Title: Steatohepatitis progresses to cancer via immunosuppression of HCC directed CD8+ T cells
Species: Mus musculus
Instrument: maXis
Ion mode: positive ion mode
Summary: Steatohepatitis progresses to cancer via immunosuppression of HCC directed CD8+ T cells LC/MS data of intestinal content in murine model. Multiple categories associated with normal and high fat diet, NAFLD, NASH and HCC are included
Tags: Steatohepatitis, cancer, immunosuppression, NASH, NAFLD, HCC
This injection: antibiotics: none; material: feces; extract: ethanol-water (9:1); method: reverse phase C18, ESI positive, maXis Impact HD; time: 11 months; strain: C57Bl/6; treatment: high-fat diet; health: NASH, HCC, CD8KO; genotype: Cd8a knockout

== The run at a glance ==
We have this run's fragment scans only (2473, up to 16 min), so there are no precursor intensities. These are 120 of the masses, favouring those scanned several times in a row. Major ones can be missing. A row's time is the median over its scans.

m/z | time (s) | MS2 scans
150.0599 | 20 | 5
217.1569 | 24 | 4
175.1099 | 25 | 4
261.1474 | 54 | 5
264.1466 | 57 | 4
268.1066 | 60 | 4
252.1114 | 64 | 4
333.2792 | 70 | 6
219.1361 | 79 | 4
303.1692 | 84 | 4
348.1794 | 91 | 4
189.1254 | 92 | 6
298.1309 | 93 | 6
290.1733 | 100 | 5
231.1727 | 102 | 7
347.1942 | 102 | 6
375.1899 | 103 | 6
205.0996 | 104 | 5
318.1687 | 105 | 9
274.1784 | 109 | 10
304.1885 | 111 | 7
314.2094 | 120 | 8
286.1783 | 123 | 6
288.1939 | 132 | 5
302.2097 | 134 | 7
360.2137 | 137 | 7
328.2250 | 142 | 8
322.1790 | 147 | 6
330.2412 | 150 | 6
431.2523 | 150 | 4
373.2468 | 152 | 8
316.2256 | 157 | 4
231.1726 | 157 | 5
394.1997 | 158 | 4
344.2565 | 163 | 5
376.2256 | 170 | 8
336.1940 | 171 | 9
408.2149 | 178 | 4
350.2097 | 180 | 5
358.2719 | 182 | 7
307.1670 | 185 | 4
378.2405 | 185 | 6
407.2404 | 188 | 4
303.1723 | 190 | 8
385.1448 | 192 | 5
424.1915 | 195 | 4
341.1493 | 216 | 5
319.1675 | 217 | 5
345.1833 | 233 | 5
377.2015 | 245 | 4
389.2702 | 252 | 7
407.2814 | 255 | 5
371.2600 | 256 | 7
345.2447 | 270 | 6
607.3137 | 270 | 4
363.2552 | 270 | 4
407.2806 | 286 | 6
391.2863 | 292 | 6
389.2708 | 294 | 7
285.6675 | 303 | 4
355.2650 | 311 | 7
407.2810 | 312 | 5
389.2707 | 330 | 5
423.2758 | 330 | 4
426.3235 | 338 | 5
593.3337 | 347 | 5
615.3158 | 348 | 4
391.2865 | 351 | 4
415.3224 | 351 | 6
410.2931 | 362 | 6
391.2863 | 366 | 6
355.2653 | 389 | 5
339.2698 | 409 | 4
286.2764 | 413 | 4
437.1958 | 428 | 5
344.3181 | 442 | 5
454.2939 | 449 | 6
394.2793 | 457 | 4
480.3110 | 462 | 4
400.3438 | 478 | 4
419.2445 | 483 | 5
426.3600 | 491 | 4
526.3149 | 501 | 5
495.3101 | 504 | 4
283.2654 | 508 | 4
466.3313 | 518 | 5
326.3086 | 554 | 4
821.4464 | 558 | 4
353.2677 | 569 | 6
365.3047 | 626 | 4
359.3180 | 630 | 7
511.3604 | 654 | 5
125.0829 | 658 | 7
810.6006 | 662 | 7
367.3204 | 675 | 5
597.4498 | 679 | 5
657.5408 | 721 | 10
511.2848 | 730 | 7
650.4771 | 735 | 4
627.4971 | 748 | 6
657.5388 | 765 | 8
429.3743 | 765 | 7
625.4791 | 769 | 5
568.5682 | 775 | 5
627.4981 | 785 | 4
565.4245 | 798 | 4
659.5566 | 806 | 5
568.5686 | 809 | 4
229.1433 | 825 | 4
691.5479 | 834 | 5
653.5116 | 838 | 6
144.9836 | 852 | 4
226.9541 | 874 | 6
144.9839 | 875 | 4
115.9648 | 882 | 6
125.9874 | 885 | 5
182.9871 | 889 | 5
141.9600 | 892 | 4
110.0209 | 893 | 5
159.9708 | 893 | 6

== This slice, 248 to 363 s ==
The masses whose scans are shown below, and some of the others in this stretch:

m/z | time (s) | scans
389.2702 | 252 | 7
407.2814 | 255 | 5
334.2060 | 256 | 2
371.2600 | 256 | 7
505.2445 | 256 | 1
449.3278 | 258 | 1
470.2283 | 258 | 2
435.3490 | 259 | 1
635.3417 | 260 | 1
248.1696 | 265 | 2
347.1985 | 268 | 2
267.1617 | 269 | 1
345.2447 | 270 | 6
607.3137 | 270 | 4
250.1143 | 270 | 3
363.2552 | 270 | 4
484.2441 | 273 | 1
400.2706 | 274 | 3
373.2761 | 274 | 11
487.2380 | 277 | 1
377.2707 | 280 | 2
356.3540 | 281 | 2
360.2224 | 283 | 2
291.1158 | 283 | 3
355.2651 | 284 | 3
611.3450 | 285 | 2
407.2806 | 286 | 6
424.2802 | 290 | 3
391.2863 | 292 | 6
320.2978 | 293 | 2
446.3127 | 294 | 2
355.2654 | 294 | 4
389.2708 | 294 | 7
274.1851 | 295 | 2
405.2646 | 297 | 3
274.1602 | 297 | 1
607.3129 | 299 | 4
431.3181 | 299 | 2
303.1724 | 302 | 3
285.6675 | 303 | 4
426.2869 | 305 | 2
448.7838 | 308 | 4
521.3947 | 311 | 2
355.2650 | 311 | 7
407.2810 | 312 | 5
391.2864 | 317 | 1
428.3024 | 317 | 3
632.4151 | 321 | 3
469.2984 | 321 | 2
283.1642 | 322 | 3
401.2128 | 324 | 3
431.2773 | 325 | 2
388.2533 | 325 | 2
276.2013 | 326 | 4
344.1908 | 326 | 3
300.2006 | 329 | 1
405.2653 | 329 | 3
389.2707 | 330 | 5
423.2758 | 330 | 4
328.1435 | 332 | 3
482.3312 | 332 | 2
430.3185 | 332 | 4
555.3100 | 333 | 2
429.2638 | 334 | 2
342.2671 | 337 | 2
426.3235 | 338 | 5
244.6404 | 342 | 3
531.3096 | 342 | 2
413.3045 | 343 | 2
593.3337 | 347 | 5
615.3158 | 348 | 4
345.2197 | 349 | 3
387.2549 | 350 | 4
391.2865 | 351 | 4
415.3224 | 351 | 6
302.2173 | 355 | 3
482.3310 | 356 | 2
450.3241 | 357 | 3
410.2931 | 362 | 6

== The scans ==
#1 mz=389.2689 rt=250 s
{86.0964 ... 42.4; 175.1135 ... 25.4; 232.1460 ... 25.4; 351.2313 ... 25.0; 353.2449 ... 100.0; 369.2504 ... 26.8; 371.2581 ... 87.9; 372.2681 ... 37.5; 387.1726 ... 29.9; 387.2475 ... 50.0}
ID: Mass differences fit H2O to 371.2581, 2 H2O to 353.2449. Low-mass fragments fit 86.0964 C5H12N+. Often a marker: 86.0964 (leucine or isoleucine immonium); isomers are possible.

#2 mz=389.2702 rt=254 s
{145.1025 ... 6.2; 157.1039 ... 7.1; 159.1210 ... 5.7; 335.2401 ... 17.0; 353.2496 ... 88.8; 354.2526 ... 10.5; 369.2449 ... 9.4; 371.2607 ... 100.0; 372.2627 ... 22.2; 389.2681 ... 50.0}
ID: The ion is C24H37O4+. Class: Steroids and steroid derivatives.
Fragment ions:
m/z 389.2681 C24H37O4+ (precursor)
m/z 371.2607 C24H35O3+ (loss of H2O)
m/z 353.2496 C24H33O2+ (loss of 2 H2O)
m/z 335.2401 C24H31O+ (loss of 3 H2O)
m/z 145.1025 C11H13+

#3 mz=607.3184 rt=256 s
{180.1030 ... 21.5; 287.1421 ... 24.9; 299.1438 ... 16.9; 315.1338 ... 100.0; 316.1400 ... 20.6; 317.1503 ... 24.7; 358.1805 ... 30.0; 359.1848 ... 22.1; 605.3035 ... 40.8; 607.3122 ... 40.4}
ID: Likely formula C33H42N4O7 ([M+H]+, ion C33H43N4O7+). This scan alone may not settle the call.
Fragment ions:
m/z 607.3122 C33H43N4O7+ (precursor)
m/z 358.1805 C24H24NO2+
m/z 315.1338 C17H19N2O4+
m/z 299.1438 C22H19O+
m/z 287.1421 C21H19O+
m/z 180.1030 C10H14NO2+

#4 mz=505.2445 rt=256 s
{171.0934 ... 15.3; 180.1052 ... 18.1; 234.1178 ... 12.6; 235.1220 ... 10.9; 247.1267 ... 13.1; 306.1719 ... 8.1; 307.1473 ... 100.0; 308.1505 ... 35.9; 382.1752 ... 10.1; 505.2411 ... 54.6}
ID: Unassigned.

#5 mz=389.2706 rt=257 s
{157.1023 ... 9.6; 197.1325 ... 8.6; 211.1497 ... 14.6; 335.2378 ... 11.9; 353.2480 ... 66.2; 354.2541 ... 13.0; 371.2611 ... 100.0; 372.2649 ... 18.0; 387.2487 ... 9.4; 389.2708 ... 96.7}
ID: The ion is C24H37O4+. Class: Steroids and steroid derivatives.
Fragment ions:
m/z 389.2708 C24H37O4+ (precursor)
m/z 371.2611 C24H35O3+ (loss of H2O)
m/z 353.2480 C24H33O2+ (loss of 2 H2O)
m/z 335.2378 C24H31O+ (loss of 3 H2O)
m/z 211.1497 C16H19+
m/z 197.1325 C15H17+
m/z 157.1023 C12H13+

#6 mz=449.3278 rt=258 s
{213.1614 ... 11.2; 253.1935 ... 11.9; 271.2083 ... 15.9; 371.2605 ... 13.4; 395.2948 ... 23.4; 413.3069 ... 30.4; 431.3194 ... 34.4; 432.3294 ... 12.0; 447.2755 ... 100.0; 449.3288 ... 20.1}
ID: Ion formula probably C27H45O5+. Class: Steroids and steroid derivatives.
Fragment ions:
m/z 449.3288 C27H45O5+ (precursor)
m/z 431.3194 C27H43O4+ (loss of H2O)
m/z 413.3069 C27H41O3+ (loss of 2 H2O)
m/z 395.2948 C27H39O2+ (loss of 3 H2O)
m/z 371.2605 C24H35O3+
m/z 271.2083 C19H27O+
m/z 213.1614 C16H21+

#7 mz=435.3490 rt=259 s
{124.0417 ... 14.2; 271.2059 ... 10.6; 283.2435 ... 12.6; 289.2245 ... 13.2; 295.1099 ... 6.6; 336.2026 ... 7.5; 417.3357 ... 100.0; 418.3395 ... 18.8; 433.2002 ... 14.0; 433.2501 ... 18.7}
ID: Ion formula probably C27H47O4+.

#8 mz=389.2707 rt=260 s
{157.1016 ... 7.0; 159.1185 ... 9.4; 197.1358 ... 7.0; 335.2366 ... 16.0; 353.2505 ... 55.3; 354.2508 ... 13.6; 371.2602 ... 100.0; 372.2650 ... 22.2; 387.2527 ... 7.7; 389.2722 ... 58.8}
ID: The ion is C24H37O4+. Class: Steroids and steroid derivatives.
Fragment ions:
m/z 389.2722 C24H37O4+ (precursor)
m/z 371.2602 C24H35O3+ (loss of H2O)
m/z 353.2505 C24H33O2+ (loss of 2 H2O)
m/z 335.2366 C24H31O+ (loss of 3 H2O)
m/z 159.1185 C12H15+
m/z 157.1016 C12H13+

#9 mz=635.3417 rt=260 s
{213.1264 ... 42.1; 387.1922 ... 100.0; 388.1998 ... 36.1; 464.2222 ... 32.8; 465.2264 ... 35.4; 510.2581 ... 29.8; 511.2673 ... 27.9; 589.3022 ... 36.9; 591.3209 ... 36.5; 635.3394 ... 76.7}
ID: Mass differences fit C2H6O to 589.3022.

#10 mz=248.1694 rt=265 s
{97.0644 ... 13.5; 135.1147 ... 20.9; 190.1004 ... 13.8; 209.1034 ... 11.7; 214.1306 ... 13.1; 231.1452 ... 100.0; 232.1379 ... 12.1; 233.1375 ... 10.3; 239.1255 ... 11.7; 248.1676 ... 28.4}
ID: Ion formula probably C12H26NO2S+. This scan alone may not settle the call.

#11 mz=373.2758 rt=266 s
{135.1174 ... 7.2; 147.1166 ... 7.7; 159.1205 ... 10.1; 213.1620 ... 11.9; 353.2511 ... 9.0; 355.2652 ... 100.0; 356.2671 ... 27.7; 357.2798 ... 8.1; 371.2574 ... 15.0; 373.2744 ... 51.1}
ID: The ion is C24H37O3+. Class: Steroids and steroid derivatives.
Fragment ions:
m/z 373.2744 C24H37O3+ (precursor)
m/z 355.2652 C24H35O2+ (loss of H2O)
m/z 213.1620 C16H21+
m/z 147.1166 C11H15+
m/z 135.1174 C10H15+

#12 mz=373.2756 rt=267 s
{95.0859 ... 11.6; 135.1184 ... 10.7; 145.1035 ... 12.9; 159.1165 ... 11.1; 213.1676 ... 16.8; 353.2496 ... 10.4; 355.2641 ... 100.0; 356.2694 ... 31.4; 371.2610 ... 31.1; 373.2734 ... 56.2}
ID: The ion is C24H37O3+. Class: Steroids and steroid derivatives.
Fragment ions:
m/z 373.2734 C24H37O3+ (precursor)
m/z 355.2641 C24H35O2+ (loss of H2O)
m/z 159.1165 C12H15+
m/z 135.1184 C10H15+
m/z 95.0859 C7H11+

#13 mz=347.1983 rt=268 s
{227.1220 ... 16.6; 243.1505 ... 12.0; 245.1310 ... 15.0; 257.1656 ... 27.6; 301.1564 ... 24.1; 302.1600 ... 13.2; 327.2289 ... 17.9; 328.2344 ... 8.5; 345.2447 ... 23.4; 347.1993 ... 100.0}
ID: Mass differences fit C2H6O to 301.1564.

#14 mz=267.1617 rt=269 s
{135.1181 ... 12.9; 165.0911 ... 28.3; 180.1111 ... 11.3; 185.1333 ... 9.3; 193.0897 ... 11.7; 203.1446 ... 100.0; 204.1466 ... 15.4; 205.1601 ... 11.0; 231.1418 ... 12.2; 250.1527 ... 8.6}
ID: Ion formula probably C15H23O4+.
Fragment ions:
m/z 205.1601 C14H21O+ (loss of CH2O3)
m/z 203.1446 C14H19O+ (loss of CH2O2 + H2O)
m/z 185.1333 C14H17+
m/z 165.0911 C10H13O2+
m/z 135.1181 C10H15+

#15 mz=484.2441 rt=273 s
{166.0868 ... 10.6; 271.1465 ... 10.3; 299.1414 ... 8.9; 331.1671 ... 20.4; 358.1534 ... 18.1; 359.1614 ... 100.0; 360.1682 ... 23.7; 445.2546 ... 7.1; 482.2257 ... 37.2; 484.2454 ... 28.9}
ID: Likely formula C26H33N3O6 ([M+H]+, ion C26H34N3O6+). Class: Tetrapyrroles and derivatives. This scan alone may not settle the call.
Fragment ions:
m/z 484.2454 C26H34N3O6+ (precursor)
m/z 299.1414 C17H19N2O3+
m/z 166.0868 C9H12NO2+

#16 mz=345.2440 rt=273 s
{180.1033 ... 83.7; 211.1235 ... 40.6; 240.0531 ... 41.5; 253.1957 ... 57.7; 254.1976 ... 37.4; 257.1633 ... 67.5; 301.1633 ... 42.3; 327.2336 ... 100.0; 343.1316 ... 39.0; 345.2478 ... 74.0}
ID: Mass differences fit H2O to 327.2336.

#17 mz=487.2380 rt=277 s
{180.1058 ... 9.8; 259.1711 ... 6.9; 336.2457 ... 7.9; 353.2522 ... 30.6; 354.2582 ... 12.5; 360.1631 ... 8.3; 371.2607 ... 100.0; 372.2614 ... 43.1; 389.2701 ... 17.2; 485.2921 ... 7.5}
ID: Likely formula C24H38O8S ([M+H]+, ion C24H39O8S+). Class: Steroids and steroid derivatives.
Fragment ions:
m/z 389.2701 C24H37O4+ (loss of H2O4S)
m/z 371.2607 C21H39O3S+
Candidates for C24H38O8S [M+H]+, with the chance of each:
CC(CCC(=O)O)C1CCC2C3C(OS(=O)(=O)O)CC4CC(=O)CCC4(C)C3CC(O)C12C 0.31
CC(CCC(=O)O)C1CCC2C3C(O)CC4CC(=O)CCC4(C)C3CC(OS(=O)(=O)O)C12C (in silico) 0.04
CC(CCC(=O)O)C1CCC2C3C(O)C=C4CC(OS(=O)(=O)O)CCC4(C)C3CC(O)C12C (in silico) 0.03
not listed 0.62

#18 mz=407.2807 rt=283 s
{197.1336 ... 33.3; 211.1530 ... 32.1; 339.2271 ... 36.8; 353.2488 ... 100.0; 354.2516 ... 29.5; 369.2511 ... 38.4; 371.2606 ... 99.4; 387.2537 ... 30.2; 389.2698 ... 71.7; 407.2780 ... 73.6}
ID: The ion is C24H39O5+.
Fragment ions:
m/z 407.2780 C24H39O5+ (precursor)
m/z 389.2698 C24H37O4+ (loss of H2O)
m/z 371.2606 C24H35O3+ (loss of 2 H2O)
m/z 353.2488 C24H33O2+ (loss of 3 H2O)
m/z 197.1336 C15H17+
Candidates for C24H38O5 [M+H]+, with the chance of each:
3-alpha-7-beta-12-keto, CC(CCC(=O)O)C1CCC2C3C(O)CC4CC(O)CCC4(C)C3CC(=O)C12C 0.04
CC(CCC(=O)O)C1CCC2C(CC=O)C(C3(C)CCC(O)CC3=O)CCC12C 0.04
CC(CCC(=O)O)C1CCC2C3C(=CC(O)C12C)C1(C)CCC(O)CC1CC3O 0.03
CC(CCC(=O)O)C1CCC2C3C(=O)CC4CC(O)CCC4(C)C3C(O)CC12C 0.03
not listed 0.86

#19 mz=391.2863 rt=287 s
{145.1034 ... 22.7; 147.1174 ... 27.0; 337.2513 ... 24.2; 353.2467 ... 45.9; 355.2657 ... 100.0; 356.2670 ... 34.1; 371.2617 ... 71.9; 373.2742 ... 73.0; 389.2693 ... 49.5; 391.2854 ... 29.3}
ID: The ion is C24H39O4+. Class: Steroids and steroid derivatives.
Fragment ions:
m/z 391.2854 C24H39O4+ (precursor)
m/z 373.2742 C24H37O3+ (loss of H2O)
m/z 355.2657 C24H35O2+ (loss of 2 H2O)
m/z 337.2513 C24H33O+ (loss of 3 H2O)
m/z 147.1174 C11H15+

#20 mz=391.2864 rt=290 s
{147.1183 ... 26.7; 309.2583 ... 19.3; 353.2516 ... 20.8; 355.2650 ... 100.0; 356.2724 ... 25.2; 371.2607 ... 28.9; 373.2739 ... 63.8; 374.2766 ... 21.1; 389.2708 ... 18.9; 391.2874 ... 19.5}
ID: The ion is C24H39O4+. Class: Steroids and steroid derivatives.
Fragment ions:
m/z 391.2874 C24H39O4+ (precursor)
m/z 373.2739 C24H37O3+ (loss of H2O)
m/z 355.2650 C24H35O2+ (loss of 2 H2O)
m/z 309.2583 C23H33+
m/z 147.1183 C11H15+

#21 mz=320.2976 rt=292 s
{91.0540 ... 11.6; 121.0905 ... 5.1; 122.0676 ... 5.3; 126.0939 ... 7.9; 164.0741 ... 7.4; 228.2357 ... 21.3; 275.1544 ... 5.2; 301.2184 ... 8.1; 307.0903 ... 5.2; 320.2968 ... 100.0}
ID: Ion formula probably C21H38NO+. This scan alone may not settle the call.

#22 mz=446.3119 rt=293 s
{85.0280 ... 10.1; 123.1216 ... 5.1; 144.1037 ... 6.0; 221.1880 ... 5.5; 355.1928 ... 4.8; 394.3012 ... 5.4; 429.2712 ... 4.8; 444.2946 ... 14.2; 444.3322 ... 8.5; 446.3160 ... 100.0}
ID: No annotation.

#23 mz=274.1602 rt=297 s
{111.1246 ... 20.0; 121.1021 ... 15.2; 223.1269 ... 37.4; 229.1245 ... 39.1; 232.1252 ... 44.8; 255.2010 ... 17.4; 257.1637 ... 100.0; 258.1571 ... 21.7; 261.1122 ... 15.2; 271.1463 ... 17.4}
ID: Low-mass fragments fit 121.1021 C9H13+.

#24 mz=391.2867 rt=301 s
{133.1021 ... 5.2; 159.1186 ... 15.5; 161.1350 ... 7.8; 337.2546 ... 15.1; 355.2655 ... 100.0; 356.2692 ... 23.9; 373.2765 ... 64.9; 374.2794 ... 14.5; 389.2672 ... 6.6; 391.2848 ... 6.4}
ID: The ion is C24H39O4+. Class: Steroids and steroid derivatives.
Fragment ions:
m/z 391.2848 C24H39O4+ (precursor)
m/z 373.2765 C24H37O3+ (loss of H2O)
m/z 355.2655 C24H35O2+ (loss of 2 H2O)
m/z 337.2546 C24H33O+ (loss of 3 H2O)
m/z 133.1021 C10H13+

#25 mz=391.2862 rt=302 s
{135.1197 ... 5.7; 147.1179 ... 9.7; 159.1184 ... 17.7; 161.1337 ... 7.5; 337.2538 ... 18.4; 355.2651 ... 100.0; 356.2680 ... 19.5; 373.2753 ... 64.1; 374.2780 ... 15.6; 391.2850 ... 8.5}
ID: The ion is C24H39O4+. Class: Steroids and steroid derivatives.
Fragment ions:
m/z 391.2850 C24H39O4+ (precursor)
m/z 373.2753 C24H37O3+ (loss of H2O)
m/z 355.2651 C24H35O2+ (loss of 2 H2O)
m/z 337.2538 C24H33O+ (loss of 3 H2O)
m/z 161.1337 C12H17+
m/z 159.1184 C12H15+
m/z 147.1179 C11H15+

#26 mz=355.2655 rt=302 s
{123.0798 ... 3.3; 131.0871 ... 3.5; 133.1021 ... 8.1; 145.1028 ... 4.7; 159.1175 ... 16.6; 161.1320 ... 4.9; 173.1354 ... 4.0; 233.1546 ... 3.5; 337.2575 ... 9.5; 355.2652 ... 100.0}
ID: The ion is C24H35O2+. Class: Steroids and steroid derivatives. Possibly formed in the source.
Fragment ions:
m/z 355.2652 C24H35O2+ (precursor)
m/z 233.1546 C15H21O2+
m/z 161.1320 C12H17+
m/z 159.1175 C12H15+
m/z 145.1028 C11H13+
m/z 133.1021 C10H13+
m/z 131.0871 C10H11+
m/z 123.0798 C8H11O+

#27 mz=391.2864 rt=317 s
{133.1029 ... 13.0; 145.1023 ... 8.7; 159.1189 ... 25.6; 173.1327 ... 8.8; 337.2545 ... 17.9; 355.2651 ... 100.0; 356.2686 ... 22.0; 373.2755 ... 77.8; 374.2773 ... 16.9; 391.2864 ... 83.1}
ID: The ion is C24H39O4+. Class: Steroids and steroid derivatives.
Fragment ions:
m/z 391.2864 C24H39O4+ (precursor)
m/z 373.2755 C24H37O3+ (loss of H2O)
m/z 355.2651 C24H35O2+ (loss of 2 H2O)
m/z 337.2545 C24H33O+ (loss of 3 H2O)
m/z 173.1327 C13H17+
m/z 145.1023 C11H13+
m/z 133.1029 C10H13+

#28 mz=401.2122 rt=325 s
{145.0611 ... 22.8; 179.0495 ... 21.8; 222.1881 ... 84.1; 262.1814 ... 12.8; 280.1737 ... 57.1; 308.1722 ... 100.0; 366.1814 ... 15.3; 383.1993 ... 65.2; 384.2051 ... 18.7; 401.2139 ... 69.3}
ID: Likely formula C19H32N2O5S ([M+H]+, ion C19H33N2O5S+).
Fragment ions:
m/z 401.2139 C19H33N2O5S+ (precursor)
m/z 383.1993 C19H31N2O4S+ (loss of H2O)
m/z 280.1737 C16H26NOS+
m/z 145.0611 C5H9N2O3+

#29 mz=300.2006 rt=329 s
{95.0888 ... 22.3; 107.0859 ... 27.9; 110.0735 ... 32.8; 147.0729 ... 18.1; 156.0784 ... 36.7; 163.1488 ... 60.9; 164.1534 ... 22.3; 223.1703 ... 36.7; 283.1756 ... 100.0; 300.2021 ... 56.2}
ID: Ion formula probably C16H30NO2S+. This scan alone may not settle the call.

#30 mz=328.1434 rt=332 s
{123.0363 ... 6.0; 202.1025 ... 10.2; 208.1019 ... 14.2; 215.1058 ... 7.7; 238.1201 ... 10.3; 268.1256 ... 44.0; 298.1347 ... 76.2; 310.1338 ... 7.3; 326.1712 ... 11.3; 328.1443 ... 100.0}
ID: Mass differences fit CH2O to 298.1347. Ranked ion formulas (unconfirmed): C18H19FN3O2+ 0.76. Top candidate: [M+H]+ of C18H18FN3O2. Under C18H19FN3O2+: assigned ions: 310.1338 C18H17FN3O+, 298.1347 C17H17FN3O+, 268.1256 C16H15FN3+, 238.1201 C16H16NO+, 215.1058 C14H15O2+, 202.1025 C13H13FN+, 123.0363 C6H4FN2+.

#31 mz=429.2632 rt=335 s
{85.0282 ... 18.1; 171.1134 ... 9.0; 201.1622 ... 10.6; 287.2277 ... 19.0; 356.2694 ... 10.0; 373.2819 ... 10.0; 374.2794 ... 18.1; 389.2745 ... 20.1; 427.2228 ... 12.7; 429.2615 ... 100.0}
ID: Ion formula probably C24H38NaO5+. This scan alone may not settle the call.

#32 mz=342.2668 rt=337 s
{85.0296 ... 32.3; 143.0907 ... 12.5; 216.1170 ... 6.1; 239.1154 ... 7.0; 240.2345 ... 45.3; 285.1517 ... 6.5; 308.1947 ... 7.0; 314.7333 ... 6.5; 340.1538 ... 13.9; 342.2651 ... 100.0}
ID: Ion formula probably C19H36NO4+. This scan alone may not settle the call.

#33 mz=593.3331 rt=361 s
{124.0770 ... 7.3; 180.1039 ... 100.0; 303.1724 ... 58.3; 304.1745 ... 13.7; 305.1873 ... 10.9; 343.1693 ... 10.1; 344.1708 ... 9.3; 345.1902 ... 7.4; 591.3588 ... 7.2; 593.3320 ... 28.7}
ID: The ion is C33H45N4O6+.

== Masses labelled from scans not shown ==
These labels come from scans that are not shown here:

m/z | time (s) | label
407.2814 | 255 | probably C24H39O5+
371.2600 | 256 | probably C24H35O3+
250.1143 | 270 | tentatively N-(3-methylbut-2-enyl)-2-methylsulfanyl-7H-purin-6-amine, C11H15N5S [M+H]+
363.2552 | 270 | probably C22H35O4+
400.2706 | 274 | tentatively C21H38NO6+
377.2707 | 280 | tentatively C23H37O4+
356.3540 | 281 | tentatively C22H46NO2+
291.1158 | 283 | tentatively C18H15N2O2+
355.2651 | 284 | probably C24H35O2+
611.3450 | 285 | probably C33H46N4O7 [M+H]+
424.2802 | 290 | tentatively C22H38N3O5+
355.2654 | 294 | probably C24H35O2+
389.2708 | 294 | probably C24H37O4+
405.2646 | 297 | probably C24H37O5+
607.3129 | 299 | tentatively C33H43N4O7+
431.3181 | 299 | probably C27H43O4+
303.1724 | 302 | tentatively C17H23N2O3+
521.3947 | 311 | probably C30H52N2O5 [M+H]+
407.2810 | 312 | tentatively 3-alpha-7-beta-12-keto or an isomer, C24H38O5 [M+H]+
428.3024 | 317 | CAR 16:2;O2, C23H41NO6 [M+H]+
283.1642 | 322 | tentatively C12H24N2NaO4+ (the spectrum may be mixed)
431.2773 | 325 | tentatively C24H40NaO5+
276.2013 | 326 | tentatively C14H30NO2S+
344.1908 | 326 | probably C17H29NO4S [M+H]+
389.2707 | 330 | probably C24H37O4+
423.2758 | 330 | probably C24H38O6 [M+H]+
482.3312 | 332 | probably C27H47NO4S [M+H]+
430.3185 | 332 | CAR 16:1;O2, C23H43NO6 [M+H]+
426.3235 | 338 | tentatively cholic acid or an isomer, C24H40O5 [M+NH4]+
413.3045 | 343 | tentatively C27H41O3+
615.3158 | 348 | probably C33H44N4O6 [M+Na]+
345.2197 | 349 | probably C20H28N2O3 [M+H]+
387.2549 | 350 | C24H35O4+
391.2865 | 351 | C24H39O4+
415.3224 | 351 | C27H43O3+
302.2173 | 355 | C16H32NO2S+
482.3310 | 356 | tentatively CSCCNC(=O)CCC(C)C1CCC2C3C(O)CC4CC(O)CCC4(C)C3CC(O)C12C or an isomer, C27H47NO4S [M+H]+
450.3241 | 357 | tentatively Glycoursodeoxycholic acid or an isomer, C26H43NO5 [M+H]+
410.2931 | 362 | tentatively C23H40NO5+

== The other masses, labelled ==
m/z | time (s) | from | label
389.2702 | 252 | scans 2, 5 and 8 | C24H37O4+
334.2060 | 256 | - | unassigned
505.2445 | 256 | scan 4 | unassigned
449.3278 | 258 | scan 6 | tentatively C27H45O5+
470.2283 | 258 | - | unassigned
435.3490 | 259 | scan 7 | tentatively C27H47O4+
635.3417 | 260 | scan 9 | unassigned
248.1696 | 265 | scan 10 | tentatively C12H26NO2S+
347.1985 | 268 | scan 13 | unassigned
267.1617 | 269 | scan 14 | tentatively C15H23O4+
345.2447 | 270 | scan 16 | unassigned
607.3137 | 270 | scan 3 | probably C33H42N4O7 [M+H]+
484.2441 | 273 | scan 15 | probably C26H33N3O6 [M+H]+
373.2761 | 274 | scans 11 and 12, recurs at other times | C24H37O3+ (perhaps background, or a peak's tail)
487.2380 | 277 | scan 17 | probably C24H38O8S [M+H]+
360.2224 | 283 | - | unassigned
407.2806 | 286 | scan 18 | C24H39O5+
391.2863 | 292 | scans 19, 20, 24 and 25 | C24H39O4+
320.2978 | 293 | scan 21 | tentatively C21H38NO+
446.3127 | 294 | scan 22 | unassigned
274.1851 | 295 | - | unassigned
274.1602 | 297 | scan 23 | unassigned
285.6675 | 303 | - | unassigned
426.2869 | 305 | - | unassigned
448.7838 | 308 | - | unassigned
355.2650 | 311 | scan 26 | C24H35O2+
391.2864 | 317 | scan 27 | C24H39O4+
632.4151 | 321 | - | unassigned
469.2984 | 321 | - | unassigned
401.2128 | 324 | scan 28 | probably C19H32N2O5S [M+H]+
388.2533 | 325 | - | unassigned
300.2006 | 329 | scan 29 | tentatively C16H30NO2S+
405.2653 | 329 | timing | probably [M+H-H2O]+ of the molecule that gives 423.2758 (C24H38O6)
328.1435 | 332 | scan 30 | unassigned
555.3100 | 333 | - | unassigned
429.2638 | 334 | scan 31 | tentatively C24H38NaO5+
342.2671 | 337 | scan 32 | tentatively C19H36NO4+
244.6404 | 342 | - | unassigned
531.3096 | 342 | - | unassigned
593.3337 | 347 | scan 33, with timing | probably [M+H]+ of the molecule that gives 615.3158 (C33H44N4O6)

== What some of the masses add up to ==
- At 330 s, 2 masses probably come from one molecule, C24H38O6: 423.2758 [M+H]+ and 405.2653 [M+H-H2O]+.
- At 348 s, 2 masses probably come from one molecule, C33H44N4O6: 615.3158 [M+Na]+ and 593.3337 [M+H]+.